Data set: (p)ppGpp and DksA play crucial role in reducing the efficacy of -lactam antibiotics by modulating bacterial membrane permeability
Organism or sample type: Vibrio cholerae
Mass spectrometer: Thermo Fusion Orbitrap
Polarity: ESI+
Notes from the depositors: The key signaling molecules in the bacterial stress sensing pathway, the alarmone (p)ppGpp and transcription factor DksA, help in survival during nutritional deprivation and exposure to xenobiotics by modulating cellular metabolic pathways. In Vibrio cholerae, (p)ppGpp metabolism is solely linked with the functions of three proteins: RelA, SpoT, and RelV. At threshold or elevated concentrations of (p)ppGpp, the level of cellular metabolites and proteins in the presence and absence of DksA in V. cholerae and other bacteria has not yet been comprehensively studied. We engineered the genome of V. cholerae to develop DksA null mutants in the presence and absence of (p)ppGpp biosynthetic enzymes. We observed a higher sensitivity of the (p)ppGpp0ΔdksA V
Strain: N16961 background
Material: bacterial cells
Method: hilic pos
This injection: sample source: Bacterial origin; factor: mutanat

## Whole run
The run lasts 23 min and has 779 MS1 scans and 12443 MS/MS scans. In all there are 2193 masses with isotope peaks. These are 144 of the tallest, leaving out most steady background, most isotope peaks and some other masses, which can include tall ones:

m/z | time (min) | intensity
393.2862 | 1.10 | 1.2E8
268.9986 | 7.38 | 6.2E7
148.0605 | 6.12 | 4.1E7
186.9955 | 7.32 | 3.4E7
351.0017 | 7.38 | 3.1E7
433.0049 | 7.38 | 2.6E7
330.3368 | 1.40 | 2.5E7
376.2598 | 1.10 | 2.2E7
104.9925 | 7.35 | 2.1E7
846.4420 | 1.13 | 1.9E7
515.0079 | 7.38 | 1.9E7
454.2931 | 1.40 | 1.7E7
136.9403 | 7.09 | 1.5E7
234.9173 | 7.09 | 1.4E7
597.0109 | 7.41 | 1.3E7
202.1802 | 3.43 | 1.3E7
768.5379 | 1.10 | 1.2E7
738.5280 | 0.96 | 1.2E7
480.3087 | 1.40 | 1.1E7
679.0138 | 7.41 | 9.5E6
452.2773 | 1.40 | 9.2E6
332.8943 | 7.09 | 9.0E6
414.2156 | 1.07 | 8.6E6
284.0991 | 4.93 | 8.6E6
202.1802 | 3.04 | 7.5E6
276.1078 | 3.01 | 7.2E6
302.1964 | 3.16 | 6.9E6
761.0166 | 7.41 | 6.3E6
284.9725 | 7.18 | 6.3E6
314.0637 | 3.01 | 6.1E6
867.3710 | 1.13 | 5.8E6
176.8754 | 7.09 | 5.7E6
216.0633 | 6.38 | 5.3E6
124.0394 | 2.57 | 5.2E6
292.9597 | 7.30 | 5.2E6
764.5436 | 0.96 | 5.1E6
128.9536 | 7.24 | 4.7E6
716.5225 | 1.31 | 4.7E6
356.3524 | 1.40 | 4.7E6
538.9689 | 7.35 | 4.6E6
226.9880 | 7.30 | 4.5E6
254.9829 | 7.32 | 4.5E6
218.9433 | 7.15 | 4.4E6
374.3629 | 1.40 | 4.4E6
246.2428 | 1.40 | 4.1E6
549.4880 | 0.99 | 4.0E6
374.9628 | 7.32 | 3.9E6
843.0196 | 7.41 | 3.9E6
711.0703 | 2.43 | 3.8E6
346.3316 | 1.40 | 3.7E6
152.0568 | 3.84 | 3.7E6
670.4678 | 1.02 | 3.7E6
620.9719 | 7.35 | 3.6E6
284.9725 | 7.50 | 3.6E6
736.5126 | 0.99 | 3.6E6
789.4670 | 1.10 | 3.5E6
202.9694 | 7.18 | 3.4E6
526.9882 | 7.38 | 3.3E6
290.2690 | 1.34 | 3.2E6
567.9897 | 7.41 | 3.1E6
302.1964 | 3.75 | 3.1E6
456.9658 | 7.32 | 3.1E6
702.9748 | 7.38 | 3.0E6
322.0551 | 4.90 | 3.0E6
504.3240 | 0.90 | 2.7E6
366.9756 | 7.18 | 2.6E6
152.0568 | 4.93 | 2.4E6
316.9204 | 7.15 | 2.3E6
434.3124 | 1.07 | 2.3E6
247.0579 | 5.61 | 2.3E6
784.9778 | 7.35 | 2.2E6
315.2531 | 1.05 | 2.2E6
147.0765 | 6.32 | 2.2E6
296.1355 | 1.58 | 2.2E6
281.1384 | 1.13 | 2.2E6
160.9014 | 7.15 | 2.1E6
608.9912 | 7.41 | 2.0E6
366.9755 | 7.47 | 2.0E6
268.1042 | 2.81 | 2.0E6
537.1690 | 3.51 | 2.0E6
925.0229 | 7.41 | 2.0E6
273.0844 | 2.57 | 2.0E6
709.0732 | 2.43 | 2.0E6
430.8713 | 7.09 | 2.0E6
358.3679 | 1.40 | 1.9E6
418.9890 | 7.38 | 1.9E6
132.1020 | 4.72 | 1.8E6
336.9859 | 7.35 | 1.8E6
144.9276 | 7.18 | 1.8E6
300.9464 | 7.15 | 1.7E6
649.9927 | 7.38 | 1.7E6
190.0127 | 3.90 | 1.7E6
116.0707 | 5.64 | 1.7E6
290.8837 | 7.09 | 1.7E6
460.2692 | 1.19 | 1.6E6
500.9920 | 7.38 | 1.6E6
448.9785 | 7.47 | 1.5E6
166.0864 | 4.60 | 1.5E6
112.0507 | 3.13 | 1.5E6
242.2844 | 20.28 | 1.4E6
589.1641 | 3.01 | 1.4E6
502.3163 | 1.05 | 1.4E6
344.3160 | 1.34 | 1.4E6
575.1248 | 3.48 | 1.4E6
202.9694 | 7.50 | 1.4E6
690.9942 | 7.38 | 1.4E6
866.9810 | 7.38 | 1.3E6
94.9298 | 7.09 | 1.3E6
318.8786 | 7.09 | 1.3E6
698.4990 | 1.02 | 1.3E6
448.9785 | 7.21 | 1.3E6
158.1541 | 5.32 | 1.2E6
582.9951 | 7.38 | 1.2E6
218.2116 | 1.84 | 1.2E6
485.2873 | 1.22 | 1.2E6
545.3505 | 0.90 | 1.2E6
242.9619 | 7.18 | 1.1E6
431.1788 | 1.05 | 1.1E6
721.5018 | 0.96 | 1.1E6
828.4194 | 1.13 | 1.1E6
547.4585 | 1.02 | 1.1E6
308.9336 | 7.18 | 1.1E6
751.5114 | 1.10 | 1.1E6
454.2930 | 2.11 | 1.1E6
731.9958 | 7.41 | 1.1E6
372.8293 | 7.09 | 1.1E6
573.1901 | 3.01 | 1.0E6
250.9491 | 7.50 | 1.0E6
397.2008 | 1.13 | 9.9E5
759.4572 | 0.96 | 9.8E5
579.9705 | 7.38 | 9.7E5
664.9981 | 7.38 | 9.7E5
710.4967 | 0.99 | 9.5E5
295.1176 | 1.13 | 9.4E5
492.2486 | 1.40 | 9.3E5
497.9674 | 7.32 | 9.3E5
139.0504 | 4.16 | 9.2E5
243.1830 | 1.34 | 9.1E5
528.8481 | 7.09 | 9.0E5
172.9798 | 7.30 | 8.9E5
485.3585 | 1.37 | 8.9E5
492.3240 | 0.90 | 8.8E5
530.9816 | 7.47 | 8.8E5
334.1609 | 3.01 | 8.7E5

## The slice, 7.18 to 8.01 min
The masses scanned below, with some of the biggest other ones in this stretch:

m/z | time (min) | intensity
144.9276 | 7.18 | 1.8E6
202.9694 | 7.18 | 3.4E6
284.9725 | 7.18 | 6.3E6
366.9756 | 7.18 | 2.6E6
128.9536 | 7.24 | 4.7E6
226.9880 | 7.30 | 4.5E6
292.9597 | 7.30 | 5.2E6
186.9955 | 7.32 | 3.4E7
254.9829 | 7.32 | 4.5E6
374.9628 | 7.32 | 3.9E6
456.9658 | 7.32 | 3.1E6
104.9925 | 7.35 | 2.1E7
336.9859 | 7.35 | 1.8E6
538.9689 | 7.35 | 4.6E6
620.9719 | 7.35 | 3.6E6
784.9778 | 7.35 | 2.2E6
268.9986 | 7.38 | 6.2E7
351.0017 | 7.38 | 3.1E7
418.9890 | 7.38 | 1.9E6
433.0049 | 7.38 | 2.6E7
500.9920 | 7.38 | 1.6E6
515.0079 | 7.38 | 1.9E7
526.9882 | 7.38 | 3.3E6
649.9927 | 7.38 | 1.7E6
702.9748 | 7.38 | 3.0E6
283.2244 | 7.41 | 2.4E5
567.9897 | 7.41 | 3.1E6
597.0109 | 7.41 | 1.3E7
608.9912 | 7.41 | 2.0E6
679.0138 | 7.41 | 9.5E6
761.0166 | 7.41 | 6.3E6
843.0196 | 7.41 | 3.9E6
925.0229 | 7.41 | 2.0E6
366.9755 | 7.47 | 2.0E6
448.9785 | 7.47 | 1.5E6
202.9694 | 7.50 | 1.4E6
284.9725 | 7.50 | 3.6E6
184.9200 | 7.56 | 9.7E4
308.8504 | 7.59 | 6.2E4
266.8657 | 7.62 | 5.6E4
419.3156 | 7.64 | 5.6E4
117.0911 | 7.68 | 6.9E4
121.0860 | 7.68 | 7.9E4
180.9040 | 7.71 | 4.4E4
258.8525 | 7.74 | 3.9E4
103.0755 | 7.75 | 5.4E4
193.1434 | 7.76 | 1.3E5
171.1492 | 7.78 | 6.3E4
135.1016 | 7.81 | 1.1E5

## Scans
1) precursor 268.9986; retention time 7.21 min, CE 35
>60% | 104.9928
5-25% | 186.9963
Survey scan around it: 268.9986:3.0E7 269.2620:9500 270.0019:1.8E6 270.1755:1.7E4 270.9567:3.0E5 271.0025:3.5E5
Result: Likely salt cluster ion: C6H9O6Na4+. Confidence 0.97.

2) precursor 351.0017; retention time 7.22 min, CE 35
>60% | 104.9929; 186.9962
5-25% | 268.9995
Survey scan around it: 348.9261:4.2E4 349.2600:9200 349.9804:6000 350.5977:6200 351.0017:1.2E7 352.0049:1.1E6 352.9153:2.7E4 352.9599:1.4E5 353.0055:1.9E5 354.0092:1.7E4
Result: Likely salt cluster ion: C8H12O8Na5+. Confidence 0.97.

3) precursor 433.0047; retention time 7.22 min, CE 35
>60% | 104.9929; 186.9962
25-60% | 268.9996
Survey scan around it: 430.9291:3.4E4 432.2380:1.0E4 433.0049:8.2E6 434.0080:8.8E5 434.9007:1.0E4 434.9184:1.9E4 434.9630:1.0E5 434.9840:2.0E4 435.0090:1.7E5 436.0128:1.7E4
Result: Likely salt cluster ion: C10H15O10Na6+. Confidence 0.87.

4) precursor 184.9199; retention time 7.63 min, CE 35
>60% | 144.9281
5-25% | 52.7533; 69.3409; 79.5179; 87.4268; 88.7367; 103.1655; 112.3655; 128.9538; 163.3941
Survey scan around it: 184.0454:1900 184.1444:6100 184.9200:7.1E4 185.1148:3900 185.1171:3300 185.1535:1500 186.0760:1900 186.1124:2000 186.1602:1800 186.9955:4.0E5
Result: Reads as inorganic or metal-containing ion. A better scan would help confirm this. Confidence 0.78.

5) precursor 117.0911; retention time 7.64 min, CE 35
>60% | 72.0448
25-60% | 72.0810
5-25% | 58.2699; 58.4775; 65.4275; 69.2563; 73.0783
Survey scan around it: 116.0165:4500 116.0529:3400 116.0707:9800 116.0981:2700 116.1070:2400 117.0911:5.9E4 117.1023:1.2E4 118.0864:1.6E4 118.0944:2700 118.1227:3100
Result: Ion C6H13O2+, likely [M+H]+ of C6H12O2; structure open. Some main peaks are unassigned, so the spectrum may be mixed.

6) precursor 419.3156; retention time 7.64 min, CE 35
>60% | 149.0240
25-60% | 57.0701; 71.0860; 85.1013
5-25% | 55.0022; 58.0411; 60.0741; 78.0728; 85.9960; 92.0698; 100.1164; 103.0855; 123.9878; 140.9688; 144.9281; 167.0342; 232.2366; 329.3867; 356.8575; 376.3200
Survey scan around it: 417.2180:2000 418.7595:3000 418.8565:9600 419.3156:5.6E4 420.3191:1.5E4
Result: Ion C26H43O4+, likely [M+H]+ of C26H42O4; structure open. A better scan would help confirm this. Confidence 0.93.
Annotated peaks: 57.0701 C4H9+; 71.0860 C5H11+; 85.1013 C6H13+; 149.0240 C8H5O3+; 167.0342 C8H7O4+

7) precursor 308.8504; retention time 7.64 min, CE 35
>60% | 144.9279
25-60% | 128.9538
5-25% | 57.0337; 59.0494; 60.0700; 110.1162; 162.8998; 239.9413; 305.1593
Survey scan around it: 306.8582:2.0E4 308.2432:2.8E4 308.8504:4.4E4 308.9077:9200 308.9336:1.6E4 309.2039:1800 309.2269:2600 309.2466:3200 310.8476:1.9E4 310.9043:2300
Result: Reads as inorganic or metal-containing ion. Confidence 0.80. The spectrum may be mixed.

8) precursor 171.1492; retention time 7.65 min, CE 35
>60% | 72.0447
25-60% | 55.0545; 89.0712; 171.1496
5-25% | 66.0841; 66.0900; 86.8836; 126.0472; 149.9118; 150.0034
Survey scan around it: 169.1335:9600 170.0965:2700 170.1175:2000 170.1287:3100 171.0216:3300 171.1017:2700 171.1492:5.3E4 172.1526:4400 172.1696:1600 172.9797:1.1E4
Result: Ion C9H19N2O+, likely [M+H]+ of C9H18N2O; structure open. A better scan would help confirm this. Confidence 0.92.
Candidates for C9H18N2O [M+H]+, with the chance of each: 3-Cyclohexyl-1,1-dimethylurea, CN(C)C(=O)NC1CCCCC1: 0.47; other: 0.53
Annotated peaks: 55.0545 C4H7+; 72.0447 C3H6NO+; 89.0712 C3H9N2O+; 171.1496 C9H19N2O+ (precursor)

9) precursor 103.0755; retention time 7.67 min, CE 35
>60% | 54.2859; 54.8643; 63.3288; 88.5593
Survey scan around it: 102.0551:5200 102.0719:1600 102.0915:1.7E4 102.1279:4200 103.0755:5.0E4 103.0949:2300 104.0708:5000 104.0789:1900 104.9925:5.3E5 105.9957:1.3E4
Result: Composition C5H11O2+; not identified further. A better scan would help confirm this. Some main peaks are unassigned, so the spectrum may be mixed.

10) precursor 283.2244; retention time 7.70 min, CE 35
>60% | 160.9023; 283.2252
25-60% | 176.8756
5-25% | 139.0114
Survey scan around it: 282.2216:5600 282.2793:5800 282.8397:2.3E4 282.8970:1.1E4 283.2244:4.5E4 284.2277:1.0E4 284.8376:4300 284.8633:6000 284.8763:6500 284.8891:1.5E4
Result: Composition C15H32NaO3+; not identified further. This ion alone may not settle the call. Some main peaks are unassigned, so the spectrum may be mixed.

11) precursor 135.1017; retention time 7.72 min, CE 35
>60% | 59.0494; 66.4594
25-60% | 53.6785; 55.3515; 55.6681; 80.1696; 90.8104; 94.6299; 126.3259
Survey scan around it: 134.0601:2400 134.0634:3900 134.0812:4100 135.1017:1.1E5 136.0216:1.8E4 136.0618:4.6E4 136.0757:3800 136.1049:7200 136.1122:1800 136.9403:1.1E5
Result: Composition C6H15O3+; not identified further. A better scan would help confirm this. Some main peaks are unassigned, so the spectrum may be mixed.

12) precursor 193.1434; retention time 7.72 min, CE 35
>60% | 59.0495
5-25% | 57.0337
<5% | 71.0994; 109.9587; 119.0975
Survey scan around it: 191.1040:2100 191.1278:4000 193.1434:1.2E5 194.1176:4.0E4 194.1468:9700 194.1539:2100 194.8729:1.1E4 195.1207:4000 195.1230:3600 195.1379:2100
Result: Ion C9H21O4+, likely [M+H]+ of C9H20O4; structure open. Confidence 0.75.
Annotated peaks: 57.0337 C3H5O+; 59.0495 C3H7O+

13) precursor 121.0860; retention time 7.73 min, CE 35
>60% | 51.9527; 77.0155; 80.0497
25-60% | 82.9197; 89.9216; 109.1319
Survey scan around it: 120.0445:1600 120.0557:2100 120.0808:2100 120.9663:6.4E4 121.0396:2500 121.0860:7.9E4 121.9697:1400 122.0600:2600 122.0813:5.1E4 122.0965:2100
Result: Ion C5H13O3+, likely [M+H]+ of C5H12O3; structure open. Some main peaks are unassigned, so the spectrum may be mixed.

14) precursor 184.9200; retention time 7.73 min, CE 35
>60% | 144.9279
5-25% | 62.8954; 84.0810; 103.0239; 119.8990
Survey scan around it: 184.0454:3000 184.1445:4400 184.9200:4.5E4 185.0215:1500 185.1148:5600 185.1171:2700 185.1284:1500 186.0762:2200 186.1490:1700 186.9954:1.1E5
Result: Reads as inorganic or metal-containing ion. Confidence 0.65.

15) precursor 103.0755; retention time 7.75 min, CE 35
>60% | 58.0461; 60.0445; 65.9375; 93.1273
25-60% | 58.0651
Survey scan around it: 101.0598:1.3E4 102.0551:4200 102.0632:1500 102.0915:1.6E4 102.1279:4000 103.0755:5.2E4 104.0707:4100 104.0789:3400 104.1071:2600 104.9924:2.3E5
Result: Ion C5H11O2+, likely [M+H]+ of C5H10O2; structure open. Some main peaks are unassigned, so the spectrum may be mixed.

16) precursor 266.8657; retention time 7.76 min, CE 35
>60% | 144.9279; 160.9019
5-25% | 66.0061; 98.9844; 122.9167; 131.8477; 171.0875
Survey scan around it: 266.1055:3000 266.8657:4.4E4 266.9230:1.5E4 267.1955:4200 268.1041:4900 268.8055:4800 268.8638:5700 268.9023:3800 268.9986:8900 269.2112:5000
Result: Reads as inorganic or metal-containing ion. A better scan would help confirm this. Confidence 0.78.

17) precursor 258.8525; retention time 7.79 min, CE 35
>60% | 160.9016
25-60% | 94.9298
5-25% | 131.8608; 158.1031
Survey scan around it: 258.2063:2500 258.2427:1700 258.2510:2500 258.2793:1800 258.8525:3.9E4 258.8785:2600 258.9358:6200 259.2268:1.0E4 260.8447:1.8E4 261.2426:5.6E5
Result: Reads as inorganic or metal-containing ion. Confidence 0.65.

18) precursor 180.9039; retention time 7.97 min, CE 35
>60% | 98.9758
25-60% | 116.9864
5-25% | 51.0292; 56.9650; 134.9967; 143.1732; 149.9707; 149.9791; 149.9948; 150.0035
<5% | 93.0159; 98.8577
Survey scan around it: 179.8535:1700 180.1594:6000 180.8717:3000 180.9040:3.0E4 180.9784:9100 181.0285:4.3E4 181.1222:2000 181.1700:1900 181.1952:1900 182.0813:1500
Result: Reads as inorganic or metal-containing ion. Confidence 0.80. The spectrum may be mixed.

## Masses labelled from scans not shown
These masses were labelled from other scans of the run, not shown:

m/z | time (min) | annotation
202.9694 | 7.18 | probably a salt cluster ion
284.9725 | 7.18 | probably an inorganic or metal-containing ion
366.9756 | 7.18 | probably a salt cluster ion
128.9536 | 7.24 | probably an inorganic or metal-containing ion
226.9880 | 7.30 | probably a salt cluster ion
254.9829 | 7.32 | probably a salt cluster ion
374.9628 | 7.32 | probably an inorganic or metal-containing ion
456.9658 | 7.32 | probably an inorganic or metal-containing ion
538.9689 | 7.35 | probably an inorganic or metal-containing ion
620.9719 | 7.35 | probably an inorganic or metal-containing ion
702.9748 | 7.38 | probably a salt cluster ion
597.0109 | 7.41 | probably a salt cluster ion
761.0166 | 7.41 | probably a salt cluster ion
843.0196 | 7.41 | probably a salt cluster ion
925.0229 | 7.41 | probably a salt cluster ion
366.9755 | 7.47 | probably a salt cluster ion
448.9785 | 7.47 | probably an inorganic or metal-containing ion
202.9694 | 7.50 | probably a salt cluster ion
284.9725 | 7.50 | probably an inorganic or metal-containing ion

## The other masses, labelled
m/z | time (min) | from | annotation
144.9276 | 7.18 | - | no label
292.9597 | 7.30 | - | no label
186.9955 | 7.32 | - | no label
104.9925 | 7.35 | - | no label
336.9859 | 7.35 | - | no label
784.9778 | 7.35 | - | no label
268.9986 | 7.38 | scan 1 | probably a salt cluster ion
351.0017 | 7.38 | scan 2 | probably a salt cluster ion
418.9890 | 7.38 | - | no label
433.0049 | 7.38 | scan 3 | probably a salt cluster ion
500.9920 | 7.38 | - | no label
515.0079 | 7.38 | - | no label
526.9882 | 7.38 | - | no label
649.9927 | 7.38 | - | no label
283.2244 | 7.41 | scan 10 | probably C15H32NaO3+ (the spectrum may be mixed)
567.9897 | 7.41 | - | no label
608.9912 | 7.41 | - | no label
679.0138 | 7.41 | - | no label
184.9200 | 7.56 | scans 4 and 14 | probably an inorganic or metal-containing ion
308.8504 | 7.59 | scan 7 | probably an inorganic or metal-containing ion
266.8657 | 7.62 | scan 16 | probably an inorganic or metal-containing ion
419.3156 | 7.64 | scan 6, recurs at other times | probably C26H42O4 [M+H]+ (perhaps background, or a peak's tail)
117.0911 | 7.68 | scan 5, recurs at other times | probably C6H12O2 [M+H]+ (the spectrum may be mixed) (perhaps background, or a peak's tail)
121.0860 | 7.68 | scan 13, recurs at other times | probably C5H12O3 [M+H]+ (the spectrum may be mixed) (perhaps background, or a peak's tail)
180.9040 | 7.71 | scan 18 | probably an inorganic or metal-containing ion
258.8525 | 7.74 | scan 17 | probably an inorganic or metal-containing ion
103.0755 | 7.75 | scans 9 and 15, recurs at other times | probably C5H10O2 [M+H]+ (the spectrum may be mixed) (perhaps background, or a peak's tail)
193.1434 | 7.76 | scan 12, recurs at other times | probably C9H20O4 [M+H]+ (perhaps background, or a peak's tail)
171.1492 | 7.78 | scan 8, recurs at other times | probably C9H18N2O [M+H]+ (perhaps background, or a peak's tail)
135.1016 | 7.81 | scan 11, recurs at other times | probably C6H15O3+ (the spectrum may be mixed) (perhaps background, or a peak's tail)